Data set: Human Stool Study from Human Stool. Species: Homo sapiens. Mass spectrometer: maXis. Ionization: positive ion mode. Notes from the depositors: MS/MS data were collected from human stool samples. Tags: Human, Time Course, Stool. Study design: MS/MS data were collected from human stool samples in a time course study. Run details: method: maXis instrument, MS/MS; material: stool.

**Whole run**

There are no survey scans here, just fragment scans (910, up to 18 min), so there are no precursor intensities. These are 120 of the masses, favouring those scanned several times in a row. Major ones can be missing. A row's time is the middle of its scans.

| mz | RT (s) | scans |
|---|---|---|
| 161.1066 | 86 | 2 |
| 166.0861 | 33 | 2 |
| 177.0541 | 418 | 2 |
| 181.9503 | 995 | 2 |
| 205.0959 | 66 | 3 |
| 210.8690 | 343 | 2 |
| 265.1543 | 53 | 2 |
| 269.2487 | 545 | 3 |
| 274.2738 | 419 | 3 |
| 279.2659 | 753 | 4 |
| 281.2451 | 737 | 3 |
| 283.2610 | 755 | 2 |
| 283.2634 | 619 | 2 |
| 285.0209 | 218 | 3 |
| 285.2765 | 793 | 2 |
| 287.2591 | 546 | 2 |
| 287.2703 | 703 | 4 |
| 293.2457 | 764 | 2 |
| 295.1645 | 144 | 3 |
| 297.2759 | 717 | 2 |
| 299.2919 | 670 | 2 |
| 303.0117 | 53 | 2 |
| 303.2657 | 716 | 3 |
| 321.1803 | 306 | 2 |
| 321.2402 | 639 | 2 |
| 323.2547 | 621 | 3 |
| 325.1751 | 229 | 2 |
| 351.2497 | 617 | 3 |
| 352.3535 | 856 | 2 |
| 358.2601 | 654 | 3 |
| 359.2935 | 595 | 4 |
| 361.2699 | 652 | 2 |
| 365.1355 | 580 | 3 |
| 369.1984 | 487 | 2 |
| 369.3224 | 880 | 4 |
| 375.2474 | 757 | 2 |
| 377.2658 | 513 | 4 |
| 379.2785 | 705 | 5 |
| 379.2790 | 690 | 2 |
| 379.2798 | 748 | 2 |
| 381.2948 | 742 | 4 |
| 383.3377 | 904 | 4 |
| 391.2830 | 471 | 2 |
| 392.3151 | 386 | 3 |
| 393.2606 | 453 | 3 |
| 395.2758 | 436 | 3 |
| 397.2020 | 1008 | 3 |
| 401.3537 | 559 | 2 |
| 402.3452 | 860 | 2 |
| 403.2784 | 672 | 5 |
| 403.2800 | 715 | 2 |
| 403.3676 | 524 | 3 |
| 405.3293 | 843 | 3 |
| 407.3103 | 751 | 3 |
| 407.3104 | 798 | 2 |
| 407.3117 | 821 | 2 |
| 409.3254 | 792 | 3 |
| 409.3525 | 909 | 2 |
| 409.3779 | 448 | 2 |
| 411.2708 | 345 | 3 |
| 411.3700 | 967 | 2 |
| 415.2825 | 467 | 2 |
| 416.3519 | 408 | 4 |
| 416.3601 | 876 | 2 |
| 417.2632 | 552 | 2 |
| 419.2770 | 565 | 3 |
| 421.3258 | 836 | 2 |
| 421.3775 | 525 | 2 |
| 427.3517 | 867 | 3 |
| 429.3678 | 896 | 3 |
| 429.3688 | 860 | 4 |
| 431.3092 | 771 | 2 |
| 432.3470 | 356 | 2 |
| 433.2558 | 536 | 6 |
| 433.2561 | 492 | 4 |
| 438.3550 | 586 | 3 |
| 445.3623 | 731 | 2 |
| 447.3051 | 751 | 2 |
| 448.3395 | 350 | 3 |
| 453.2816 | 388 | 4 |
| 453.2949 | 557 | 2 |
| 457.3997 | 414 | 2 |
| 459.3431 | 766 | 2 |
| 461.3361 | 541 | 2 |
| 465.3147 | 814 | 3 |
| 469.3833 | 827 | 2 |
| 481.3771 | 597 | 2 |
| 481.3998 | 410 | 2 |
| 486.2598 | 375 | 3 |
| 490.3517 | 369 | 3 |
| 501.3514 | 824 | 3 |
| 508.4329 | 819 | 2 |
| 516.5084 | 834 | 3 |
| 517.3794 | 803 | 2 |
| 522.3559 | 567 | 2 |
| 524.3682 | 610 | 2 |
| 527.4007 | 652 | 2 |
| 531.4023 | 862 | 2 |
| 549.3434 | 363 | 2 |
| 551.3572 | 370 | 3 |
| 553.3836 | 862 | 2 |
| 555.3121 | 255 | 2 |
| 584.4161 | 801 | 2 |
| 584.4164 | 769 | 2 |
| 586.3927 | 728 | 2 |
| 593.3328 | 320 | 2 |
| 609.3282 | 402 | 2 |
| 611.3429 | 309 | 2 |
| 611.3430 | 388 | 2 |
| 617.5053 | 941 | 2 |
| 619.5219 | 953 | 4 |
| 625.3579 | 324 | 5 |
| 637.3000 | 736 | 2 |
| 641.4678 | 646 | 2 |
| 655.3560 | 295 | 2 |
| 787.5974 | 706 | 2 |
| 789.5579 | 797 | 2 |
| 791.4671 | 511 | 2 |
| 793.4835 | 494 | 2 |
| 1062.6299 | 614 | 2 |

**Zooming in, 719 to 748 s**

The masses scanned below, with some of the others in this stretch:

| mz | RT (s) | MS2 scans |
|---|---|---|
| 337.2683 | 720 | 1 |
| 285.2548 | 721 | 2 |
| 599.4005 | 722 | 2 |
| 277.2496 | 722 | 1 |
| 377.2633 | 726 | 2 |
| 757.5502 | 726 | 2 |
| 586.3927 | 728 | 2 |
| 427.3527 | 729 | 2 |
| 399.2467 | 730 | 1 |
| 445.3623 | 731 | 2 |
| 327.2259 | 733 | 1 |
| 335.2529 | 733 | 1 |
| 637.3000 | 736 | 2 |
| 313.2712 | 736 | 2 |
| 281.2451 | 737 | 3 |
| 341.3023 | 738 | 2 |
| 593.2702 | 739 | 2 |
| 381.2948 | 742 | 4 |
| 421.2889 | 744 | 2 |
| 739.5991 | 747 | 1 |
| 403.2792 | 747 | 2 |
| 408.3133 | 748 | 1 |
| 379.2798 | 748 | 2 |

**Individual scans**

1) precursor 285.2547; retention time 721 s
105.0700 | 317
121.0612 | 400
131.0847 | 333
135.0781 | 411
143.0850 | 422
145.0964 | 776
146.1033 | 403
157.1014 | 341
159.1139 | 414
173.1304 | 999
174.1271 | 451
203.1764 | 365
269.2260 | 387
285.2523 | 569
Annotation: Ranked ion formulas (unconfirmed): C16H33N2O2+, score 0.08. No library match.

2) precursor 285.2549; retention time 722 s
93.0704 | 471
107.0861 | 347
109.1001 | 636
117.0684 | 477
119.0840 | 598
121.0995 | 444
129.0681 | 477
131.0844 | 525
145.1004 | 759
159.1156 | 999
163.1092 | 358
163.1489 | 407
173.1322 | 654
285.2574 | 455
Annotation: Ion formula probably C21H33+. This scan alone may not settle the call.
Assigned peaks: 285.2574 C21H33+ precursor | 173.1322 C13H17+ | 163.1489 C12H19+ | 159.1156 C12H15+ | 145.1004 C11H13+ | 131.0844 C10H11+ | 129.0681 C10H9+ | 121.0995 C9H13+ | 119.0840 C9H11+ | 117.0684 C9H9+ | 109.1001 C8H13+ | 107.0861 C8H11+ | 93.0704 C7H9+

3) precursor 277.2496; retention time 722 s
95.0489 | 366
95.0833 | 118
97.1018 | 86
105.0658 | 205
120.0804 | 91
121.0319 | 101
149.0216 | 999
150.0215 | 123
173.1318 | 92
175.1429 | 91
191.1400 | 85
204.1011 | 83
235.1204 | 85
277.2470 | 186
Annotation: Ion formula probably C19H33O+. This scan alone may not settle the call. Some main peaks are unassigned, so the spectrum may be mixed.

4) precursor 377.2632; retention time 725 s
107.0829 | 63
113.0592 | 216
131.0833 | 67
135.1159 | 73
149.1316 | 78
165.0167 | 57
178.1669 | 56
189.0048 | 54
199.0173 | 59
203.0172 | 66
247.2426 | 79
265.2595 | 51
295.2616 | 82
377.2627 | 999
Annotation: No formula scored well. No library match.

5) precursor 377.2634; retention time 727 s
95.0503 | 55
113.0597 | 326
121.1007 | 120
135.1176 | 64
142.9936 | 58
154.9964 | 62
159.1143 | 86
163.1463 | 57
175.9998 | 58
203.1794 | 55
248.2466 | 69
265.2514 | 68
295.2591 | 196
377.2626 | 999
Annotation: By mass alone: 135.1176 C10H15+, 95.0503 C6H7O+. No formula scored well. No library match.

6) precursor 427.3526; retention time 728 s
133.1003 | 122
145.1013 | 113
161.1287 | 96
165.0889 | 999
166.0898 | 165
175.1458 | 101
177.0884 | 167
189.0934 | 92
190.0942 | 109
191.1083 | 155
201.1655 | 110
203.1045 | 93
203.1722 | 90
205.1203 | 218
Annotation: Ion formula probably C29H47O2+.
Assigned peaks: 205.1203 C13H17O2+ | 203.1045 C13H15O2+ | 177.0884 C11H13O2+ | 175.1458 C13H19+ | 165.0889 C10H13O2+ | 145.1013 C11H13+ | 133.1003 C10H13+
Structure candidates for C29H46O2 [M+H]+, most likely first: 0.45 CC(C)=CCCC(C)=CCCC(C)CCCC1(C)CCc2c(C)c(O)c(C)c(C)c2O1 | 0.04 CC(C)=CCCC(C)=CCCC(C)=CCCC(C)CCc1c(C)c(O)c(C)c(C)c1O | 0.51 not listed

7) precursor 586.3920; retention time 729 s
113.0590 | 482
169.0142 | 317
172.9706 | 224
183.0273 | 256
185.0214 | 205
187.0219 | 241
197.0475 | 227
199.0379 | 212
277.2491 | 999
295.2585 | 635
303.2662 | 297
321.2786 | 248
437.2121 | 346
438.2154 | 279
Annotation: Ranked ion formulas (unconfirmed): C31H56NO9+, score 0.31. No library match.

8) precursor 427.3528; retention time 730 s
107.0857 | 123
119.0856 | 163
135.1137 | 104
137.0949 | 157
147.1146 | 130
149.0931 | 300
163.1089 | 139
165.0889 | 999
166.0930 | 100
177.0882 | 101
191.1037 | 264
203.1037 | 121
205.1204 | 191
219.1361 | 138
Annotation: C29H47O2+; most likely C29H46O2 as [M+H]+. No structure assigned. This scan alone may not settle the call.
Assigned peaks: 219.1361 C14H19O2+ | 205.1204 C13H17O2+ | 203.1037 C13H15O2+ | 191.1037 C12H15O2+ | 177.0882 C11H13O2+ | 165.0889 C10H13O2+ | 147.1146 C11H15+ | 137.0949 C9H13O+ | 119.0856 C9H11+ | 107.0857 C8H11+
Structure candidates for C29H46O2 [M+H]+, most likely first: 0.06 CC(C)=CCCC(C)=CCCC(C)CCCC1(C)CCc2c(C)c(O)c(C)c(C)c2O1 | 0.05 Cc1c(C)c2c(c(C)c1O)CCC(C)(CCCC(C)CC=CC(C)C=CCC(C)C)O2 | 0.89 not listed

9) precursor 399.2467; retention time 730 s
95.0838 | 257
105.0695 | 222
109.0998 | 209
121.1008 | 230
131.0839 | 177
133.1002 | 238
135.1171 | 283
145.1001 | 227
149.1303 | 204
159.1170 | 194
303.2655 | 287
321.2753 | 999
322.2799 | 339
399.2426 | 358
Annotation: By mass alone: 135.1171 C10H15+. No formula scored well. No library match.

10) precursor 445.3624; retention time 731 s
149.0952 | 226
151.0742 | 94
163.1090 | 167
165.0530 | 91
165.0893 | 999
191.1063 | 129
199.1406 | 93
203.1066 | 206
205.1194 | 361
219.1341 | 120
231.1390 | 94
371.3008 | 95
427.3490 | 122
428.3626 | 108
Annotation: Ion formula probably C29H49O3+.
Assigned peaks: 231.1390 C15H19O2+ | 205.1194 C13H17O2+ | 203.1066 C13H15O2+ | 191.1063 C12H15O2+ | 165.0893 C10H13O2+ | 165.0530 C9H9O3+ | 163.1090 C11H15O+ | 151.0742 C9H11O2+ | 149.0952 C10H13O+

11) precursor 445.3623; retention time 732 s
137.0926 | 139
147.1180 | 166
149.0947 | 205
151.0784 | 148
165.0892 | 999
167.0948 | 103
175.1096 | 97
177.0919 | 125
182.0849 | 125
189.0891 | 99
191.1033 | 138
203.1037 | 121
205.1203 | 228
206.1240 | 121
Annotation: Ion formula C29H49O3+; adduct and structure open. Likely class: Prenol lipids. This scan alone may not settle the call.
Assigned peaks: 205.1203 C13H17O2+ | 203.1037 C13H15O2+ | 189.0891 C12H13O2+ | 177.0919 C11H13O2+ | 175.1096 C12H15O+ | 165.0892 C10H13O2+ | 149.0947 C10H13O+ | 147.1180 C11H15+

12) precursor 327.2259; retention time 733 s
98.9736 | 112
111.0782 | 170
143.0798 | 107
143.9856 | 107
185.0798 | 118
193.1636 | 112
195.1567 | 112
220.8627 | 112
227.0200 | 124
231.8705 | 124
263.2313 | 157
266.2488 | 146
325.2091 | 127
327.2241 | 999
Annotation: Ion formula probably C20H32NaO2+. This scan alone may not settle the call. Some main peaks are unassigned, so the spectrum may be mixed.

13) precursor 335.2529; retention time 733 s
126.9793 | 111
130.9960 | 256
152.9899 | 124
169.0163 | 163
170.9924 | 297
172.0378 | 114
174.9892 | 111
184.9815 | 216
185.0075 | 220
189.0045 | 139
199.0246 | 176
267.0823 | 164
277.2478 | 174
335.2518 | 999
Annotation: Ion formula probably C19H36NaO3+. Another ion of the same compound would help confirm this. Some main peaks are unassigned, so the spectrum may be mixed.

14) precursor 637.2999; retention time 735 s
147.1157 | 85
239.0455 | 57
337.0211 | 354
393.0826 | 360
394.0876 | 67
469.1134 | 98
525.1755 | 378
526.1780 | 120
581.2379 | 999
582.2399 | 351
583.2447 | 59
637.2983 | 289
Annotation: Ion formula probably C33H51O8P2+.
Assigned peaks: 637.2983 C33H51O8P2+ precursor | 581.2379 C29H43O8P2+ | 525.1755 C25H35O8P2+ | 469.1134 C21H27O8P2+ | 393.0826 C15H23O8P2+ | 147.1157 C11H15+
Structure candidates for C33H50O8P2 [M+H]+, most likely first: 0.47 CC(C)(C)c1ccc(OP2(=O)OCC3(CO2)COP(=O)(Oc2ccc(C(C)(C)C)cc2C(C)(C)C)OC3)c(C(C)(C)C)c1 | 0.53 not listed

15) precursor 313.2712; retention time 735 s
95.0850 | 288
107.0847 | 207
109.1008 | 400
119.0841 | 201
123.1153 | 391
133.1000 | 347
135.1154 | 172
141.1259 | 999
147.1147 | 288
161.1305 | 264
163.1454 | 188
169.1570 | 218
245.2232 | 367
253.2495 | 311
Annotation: C19H37O3+; most likely C19H36O3 as [M+H]+. No structure assigned. Likely class: Fatty Acyls.
Assigned peaks: 253.2495 C17H33O+ | 245.2232 C18H29+ | 169.1570 C11H21O+ | 163.1454 C12H19+ | 161.1305 C12H17+ | 147.1147 C11H15+ | 141.1259 C9H17O+ | 135.1154 C10H15+ | 133.1000 C10H13+ | 123.1153 C9H15+ | 119.0841 C9H11+ | 109.1008 C8H13+ | 107.0847 C8H11+ | 95.0850 C7H11+

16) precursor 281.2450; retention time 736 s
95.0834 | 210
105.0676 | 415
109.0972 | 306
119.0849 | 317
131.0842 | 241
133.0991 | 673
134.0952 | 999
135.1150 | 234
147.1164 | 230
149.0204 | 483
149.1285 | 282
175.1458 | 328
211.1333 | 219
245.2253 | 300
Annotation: Ion formula probably C18H33O2+. This scan alone may not settle the call. Some main peaks are unassigned, so the spectrum may be mixed.

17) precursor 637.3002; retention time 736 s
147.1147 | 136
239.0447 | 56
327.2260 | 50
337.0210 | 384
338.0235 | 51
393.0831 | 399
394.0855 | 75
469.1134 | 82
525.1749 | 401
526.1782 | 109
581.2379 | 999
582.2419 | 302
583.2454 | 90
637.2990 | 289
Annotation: Ion formula probably C33H51O8P2+.
Assigned peaks: 637.2990 C33H51O8P2+ precursor | 581.2379 C29H43O8P2+ | 525.1749 C25H35O8P2+ | 469.1134 C21H27O8P2+ | 393.0831 C15H23O8P2+ | 327.2260 C15H36O5P+ | 147.1147 C11H15+
Structure candidates for C33H50O8P2 [M+H]+, most likely first: 0.47 CC(C)(C)c1ccc(OP2(=O)OCC3(CO2)COP(=O)(Oc2ccc(C(C)(C)C)cc2C(C)(C)C)OC3)c(C(C)(C)C)c1 | 0.53 not listed

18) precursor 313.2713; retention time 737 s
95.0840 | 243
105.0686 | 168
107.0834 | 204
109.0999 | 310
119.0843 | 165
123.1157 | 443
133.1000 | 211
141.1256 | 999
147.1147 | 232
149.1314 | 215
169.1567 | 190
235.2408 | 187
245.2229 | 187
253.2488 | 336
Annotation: C19H37O3+; most likely C19H36O3 as [M+H]+. No structure assigned.
Assigned peaks: 253.2488 C17H33O+ | 245.2229 C18H29+ | 235.2408 C17H31+ | 169.1567 C11H21O+ | 149.1314 C11H17+ | 147.1147 C11H15+ | 141.1256 C9H17O+ | 133.1000 C10H13+ | 123.1157 C9H15+ | 119.0843 C9H11+ | 109.0999 C8H13+ | 107.0834 C8H11+ | 105.0686 C8H9+ | 95.0840 C7H11+

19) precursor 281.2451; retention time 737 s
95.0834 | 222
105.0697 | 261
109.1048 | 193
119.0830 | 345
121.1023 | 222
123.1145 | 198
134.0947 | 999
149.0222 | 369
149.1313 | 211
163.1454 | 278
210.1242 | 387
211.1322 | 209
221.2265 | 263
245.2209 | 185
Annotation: Ion formula probably C18H33O2+. This scan alone may not settle the call. Some main peaks are unassigned, so the spectrum may be mixed.

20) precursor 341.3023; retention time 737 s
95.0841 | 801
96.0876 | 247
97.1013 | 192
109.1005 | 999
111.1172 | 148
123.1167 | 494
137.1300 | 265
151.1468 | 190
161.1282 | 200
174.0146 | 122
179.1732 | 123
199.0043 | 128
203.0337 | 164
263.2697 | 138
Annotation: Ion formula probably C21H41O3+.
Assigned peaks: 263.2697 C19H35+ | 151.1468 C11H19+ | 137.1300 C10H17+ | 123.1167 C9H15+ | 111.1172 C8H15+ | 109.1005 C8H13+ | 97.1013 C7H13+ | 95.0841 C7H11+

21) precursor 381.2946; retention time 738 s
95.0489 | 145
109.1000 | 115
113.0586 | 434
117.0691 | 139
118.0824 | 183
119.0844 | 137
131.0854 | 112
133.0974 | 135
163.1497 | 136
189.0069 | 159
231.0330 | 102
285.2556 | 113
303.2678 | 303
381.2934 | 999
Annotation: No formula scored well. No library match.

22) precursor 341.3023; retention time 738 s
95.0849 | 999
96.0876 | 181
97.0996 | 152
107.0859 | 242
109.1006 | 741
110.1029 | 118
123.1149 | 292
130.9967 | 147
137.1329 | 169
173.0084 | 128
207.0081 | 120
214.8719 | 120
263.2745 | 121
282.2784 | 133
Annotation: Ion formula probably C21H41O3+.
Assigned peaks: 263.2745 C19H35+ | 137.1329 C10H17+ | 123.1149 C9H15+ | 109.1006 C8H13+ | 107.0859 C8H11+ | 97.0996 C7H13+ | 95.0849 C7H11+

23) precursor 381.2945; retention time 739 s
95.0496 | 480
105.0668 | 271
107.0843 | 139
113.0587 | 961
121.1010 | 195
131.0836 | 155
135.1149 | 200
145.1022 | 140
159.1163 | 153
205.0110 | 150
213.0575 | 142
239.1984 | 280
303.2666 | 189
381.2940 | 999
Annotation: Ranked ion formulas (unconfirmed): C18H41N2O6+, score 0.17. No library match.

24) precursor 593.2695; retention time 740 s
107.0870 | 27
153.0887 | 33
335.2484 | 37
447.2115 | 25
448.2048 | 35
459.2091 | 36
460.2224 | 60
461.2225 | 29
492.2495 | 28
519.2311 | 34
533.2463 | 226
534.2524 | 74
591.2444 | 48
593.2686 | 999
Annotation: Ion formula probably C32H42NaO9+.
Assigned peaks: 593.2686 C32H42NaO9+ precursor | 533.2463 C30H38NaO7+ | 461.2225 C27H34NaO5+ | 447.2115 C26H32NaO5+

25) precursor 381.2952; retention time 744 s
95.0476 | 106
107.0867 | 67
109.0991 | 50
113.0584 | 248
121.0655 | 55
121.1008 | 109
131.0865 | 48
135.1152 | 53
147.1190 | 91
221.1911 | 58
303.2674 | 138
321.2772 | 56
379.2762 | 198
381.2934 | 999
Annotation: By mass alone: 107.0867 C8H11+. No formula scored well. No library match.

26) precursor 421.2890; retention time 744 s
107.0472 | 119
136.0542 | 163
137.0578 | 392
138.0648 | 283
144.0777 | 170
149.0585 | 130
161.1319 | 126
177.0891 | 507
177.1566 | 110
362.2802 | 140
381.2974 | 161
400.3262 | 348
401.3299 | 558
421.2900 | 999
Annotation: No formula scored well. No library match.

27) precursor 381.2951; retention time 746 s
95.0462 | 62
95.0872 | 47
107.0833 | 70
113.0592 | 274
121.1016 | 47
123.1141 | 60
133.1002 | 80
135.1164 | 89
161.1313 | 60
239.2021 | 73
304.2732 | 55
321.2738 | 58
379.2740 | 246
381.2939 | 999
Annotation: Mass differences fit C2H4O2 to 321.2738. By mass alone: 121.1016 C9H13+. Ranked ion formulas (unconfirmed): C18H41N2O6+, score 0.15. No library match.

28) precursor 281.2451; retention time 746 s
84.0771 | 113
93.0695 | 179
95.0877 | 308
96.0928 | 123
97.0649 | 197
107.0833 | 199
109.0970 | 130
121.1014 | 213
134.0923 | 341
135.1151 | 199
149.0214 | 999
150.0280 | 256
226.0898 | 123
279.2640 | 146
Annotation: Ion formula probably C18H33O2+. This scan alone may not settle the call. Some main peaks are unassigned, so the spectrum may be mixed.

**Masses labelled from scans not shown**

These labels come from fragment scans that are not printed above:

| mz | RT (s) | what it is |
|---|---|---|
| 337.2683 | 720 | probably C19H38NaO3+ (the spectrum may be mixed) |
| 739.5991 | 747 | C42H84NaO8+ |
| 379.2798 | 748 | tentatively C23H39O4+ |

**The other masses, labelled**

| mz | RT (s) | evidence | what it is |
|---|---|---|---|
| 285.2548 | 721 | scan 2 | tentatively C21H33+ |
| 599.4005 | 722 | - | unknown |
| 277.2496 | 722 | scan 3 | tentatively C19H33O+ (the spectrum may be mixed) |
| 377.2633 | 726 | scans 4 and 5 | unknown |
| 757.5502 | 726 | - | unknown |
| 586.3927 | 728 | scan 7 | unknown |
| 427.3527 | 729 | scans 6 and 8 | probably C29H46O2 [M+H]+ |
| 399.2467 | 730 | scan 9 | unknown |
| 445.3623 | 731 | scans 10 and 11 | tentatively C29H49O3+ |
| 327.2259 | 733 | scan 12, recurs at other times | tentatively C20H32NaO2+ (the spectrum may be mixed) (perhaps background, or a peak's tail) |
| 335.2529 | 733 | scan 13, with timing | probably [M+Na]+ of the molecule that gives 313.2712 (C19H36O3) |
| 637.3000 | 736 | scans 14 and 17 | tentatively C33H51O8P2+ |
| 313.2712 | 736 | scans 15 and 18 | probably C19H36O3 [M+H]+ |
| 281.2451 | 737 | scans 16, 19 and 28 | tentatively C18H33O2+ (the spectrum may be mixed) |
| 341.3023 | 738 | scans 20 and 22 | tentatively C21H41O3+ |
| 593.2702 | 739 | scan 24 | tentatively C32H42NaO9+ |
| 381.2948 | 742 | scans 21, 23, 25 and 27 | unknown |
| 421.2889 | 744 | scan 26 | unknown |
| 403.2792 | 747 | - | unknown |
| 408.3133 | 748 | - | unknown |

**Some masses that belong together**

- At 736 s, 2 masses probably come from one molecule, C19H36O3: 313.2712 [M+H]+ and 335.2529 [M+Na]+.